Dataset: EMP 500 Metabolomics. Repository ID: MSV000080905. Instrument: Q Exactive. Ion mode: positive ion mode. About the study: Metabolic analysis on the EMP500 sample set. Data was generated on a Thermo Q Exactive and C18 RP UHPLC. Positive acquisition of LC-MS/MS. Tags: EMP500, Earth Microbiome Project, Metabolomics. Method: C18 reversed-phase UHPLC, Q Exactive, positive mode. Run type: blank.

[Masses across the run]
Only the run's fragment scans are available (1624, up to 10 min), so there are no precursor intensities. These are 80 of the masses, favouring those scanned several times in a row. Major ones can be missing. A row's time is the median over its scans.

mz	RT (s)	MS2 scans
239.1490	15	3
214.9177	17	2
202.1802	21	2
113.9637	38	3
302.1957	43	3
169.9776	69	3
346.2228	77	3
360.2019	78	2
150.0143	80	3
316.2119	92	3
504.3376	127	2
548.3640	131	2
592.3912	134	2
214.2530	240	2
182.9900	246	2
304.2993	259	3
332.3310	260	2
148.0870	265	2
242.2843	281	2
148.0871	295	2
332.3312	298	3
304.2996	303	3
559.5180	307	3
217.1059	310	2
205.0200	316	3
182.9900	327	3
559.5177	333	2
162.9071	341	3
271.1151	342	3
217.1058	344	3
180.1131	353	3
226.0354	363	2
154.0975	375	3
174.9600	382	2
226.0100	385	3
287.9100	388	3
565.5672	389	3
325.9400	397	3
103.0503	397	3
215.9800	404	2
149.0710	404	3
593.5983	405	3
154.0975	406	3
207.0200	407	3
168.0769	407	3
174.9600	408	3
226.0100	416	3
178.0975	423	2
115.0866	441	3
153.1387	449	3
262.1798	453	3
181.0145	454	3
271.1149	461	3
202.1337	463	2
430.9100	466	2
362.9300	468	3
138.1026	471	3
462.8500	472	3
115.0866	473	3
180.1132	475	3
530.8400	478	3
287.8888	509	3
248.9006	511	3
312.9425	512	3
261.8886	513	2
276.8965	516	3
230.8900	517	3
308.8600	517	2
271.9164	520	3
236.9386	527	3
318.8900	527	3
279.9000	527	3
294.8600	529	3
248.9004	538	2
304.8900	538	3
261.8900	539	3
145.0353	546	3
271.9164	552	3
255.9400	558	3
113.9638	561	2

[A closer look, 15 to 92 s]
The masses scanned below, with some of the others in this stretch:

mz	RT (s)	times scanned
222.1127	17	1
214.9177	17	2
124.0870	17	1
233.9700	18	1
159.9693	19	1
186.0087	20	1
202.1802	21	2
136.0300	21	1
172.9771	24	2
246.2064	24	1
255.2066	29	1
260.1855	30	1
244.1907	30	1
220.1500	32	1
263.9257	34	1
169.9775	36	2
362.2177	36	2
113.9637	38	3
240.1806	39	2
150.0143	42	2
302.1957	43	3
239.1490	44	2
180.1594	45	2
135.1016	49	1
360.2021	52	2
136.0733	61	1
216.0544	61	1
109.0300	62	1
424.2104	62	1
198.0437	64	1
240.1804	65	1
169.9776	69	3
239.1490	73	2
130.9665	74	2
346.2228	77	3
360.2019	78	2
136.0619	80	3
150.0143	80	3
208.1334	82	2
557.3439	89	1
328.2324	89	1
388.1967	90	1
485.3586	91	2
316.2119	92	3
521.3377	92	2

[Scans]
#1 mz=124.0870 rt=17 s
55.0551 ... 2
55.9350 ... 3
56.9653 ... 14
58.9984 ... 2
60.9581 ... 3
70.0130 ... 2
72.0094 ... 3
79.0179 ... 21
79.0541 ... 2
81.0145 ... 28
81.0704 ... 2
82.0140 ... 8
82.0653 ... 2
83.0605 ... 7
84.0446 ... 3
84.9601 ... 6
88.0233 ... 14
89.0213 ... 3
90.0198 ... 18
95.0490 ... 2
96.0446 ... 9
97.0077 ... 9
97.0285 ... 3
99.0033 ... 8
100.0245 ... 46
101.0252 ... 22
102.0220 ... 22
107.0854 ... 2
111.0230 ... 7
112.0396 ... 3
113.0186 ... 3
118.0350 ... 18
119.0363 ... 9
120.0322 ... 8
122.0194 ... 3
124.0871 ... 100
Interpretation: Best ion formula, uncertain: C6H10N3+. This spectrum alone may not be enough to confirm it.

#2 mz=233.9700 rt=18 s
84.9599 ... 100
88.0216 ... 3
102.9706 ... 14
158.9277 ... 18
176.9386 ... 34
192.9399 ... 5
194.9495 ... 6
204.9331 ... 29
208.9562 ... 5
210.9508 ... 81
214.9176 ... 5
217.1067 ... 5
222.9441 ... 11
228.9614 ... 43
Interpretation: Likely inorganic or metal-containing ion.

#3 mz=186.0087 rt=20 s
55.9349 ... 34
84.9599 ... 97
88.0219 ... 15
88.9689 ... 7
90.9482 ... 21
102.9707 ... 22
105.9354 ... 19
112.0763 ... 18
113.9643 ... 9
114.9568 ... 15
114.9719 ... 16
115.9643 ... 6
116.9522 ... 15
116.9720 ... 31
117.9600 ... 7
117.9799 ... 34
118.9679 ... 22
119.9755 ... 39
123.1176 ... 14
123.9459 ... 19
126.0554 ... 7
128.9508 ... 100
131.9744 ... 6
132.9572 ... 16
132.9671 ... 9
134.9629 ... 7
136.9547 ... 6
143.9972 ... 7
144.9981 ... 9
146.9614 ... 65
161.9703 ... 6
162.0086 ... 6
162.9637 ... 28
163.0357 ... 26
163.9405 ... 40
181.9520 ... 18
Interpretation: Likely inorganic or metal-containing ion.

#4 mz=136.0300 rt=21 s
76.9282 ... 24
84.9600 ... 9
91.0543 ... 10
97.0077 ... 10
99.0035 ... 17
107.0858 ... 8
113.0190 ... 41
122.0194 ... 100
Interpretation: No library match. No confident formula.

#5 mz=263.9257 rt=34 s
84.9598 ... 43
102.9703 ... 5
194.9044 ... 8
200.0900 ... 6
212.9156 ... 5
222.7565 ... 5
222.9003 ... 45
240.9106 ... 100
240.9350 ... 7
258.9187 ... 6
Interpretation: Likely inorganic or metal-containing ion.

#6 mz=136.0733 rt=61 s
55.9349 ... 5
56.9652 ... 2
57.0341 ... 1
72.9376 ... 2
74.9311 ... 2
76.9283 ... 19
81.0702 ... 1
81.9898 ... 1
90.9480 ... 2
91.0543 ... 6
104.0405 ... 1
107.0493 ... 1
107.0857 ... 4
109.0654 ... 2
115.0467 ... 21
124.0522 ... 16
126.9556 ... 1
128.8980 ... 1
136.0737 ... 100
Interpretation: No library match. No confident formula.

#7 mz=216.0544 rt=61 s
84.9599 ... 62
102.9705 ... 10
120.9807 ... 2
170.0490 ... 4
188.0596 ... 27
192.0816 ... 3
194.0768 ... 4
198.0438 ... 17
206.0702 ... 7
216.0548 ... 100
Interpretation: Likely calcium adduct ion: CaC7H14NO4+.

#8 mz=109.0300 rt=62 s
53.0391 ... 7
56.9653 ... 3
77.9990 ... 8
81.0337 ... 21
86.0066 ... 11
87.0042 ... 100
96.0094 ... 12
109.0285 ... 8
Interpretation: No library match. No confident formula. By mass alone: 81.0337 C5H5O+, 53.0391 C4H5+.

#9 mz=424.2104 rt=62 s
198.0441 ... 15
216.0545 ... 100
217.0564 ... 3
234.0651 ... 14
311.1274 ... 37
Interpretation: Best ion formula, uncertain: C20H30N3O7+. This scan alone may not settle the call.

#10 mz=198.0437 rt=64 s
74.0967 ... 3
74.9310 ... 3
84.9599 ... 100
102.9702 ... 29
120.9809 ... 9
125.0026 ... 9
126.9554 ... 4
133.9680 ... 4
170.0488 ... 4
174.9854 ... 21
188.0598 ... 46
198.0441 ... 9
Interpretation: Likely calcium adduct ion: CaC7H12NO3+.

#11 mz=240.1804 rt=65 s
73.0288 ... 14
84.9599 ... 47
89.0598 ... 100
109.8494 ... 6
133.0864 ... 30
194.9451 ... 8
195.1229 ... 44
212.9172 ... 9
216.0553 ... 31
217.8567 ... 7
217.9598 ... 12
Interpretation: Tentatively 3,6,9,12-Tetraoxatetradecan-1-ol, CCOCCOCCOCCOCCO or a related isomer (C10H22O5, [M+NH4]+).
Structure candidates for C10H22O5 [M+NH4]+, most likely first: 3,6,9,12-Tetraoxatetradecan-1-ol, CCOCCOCCOCCOCCO, p=0.41 | something else, p=0.59

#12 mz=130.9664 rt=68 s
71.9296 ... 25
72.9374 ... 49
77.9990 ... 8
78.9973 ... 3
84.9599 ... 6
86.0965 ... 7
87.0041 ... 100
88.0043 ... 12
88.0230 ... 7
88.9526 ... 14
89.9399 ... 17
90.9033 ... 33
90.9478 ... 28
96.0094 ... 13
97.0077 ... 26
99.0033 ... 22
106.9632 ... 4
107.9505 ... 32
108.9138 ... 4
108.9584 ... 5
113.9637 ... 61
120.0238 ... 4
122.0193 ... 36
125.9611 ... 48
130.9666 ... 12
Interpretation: Likely iron adduct ion: FeC2H5NO2+.

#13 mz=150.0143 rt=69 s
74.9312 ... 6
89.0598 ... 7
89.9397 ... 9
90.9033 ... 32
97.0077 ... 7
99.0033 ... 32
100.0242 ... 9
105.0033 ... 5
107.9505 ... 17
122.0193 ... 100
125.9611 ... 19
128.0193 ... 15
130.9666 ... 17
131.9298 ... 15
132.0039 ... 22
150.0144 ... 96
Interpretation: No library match. No confident formula. Precursor loses H2O to 132.0039, CO to 122.0193.

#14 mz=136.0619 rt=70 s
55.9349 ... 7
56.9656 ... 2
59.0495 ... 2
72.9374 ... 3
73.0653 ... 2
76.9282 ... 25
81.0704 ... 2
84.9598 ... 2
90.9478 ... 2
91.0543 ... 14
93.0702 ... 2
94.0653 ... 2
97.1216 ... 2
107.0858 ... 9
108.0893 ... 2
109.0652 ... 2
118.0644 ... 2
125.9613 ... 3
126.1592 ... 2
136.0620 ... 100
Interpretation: Best ion formula, uncertain: C5H6N5+. This scan alone may not settle the call.

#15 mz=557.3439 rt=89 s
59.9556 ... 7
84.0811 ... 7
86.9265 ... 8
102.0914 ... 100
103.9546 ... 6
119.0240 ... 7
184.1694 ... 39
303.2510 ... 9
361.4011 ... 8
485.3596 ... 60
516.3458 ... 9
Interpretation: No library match. No confident formula. By mass alone: 102.0914 C5H12NO+, 84.0811 C5H10N+.

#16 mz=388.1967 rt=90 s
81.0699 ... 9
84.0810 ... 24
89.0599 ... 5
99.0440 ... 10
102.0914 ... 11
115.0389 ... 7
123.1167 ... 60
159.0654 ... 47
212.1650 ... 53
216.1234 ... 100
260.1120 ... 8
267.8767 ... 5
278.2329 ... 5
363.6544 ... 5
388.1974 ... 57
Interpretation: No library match. Candidate ion formulas, none certain: C18H30NO8+ 0.90. Precursor loses C6H8O6 to 212.1650. By mass alone: 123.1167 C9H15+, 102.0914 C5H12NO+, 99.0440 C5H7O2+, 84.0810 C5H10N+, 81.0699 C6H9+.

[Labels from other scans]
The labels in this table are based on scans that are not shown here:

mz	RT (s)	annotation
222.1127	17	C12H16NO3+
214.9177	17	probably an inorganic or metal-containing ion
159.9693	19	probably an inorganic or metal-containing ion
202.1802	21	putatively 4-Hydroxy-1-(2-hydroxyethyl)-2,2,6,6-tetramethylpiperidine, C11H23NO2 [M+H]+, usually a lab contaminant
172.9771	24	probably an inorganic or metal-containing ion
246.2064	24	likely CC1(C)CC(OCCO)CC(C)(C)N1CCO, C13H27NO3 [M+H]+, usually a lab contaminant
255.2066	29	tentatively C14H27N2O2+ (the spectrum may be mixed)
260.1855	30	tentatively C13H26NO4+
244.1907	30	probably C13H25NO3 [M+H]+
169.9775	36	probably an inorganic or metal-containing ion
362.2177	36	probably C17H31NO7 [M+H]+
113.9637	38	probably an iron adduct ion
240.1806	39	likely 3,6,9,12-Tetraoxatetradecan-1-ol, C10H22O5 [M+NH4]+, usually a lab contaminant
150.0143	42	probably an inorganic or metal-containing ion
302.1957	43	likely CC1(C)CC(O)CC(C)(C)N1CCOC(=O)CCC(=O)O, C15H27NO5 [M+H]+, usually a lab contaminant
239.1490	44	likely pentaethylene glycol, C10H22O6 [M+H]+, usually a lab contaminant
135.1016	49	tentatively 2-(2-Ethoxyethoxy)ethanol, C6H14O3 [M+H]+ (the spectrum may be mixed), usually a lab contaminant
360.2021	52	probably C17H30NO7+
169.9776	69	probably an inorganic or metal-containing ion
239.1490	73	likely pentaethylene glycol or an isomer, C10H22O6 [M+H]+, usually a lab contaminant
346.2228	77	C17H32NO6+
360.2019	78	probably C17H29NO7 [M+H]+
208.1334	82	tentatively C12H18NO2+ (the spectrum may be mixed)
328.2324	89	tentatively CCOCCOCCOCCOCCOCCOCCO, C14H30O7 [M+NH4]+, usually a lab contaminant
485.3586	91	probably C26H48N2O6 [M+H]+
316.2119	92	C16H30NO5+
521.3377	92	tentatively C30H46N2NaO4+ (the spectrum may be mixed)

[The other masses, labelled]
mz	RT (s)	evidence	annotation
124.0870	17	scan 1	tentatively C6H10N3+
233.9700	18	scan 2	probably an inorganic or metal-containing ion
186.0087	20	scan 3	probably an inorganic or metal-containing ion
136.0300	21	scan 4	unlabelled
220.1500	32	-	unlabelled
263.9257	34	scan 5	probably an inorganic or metal-containing ion
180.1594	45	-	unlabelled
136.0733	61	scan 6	unlabelled
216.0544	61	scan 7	probably a calcium adduct ion
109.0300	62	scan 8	unlabelled
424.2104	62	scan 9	tentatively C20H30N3O7+
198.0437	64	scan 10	probably a calcium adduct ion
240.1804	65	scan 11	tentatively 3,6,9,12-Tetraoxatetradecan-1-ol or an isomer, C10H22O5 [M+NH4]+, usually a lab contaminant
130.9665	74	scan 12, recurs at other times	probably an iron adduct ion (perhaps background, or a peak's tail)
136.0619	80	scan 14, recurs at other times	tentatively C5H6N5+ (perhaps background, or a peak's tail)
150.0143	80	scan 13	unlabelled
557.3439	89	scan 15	unlabelled
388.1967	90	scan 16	unlabelled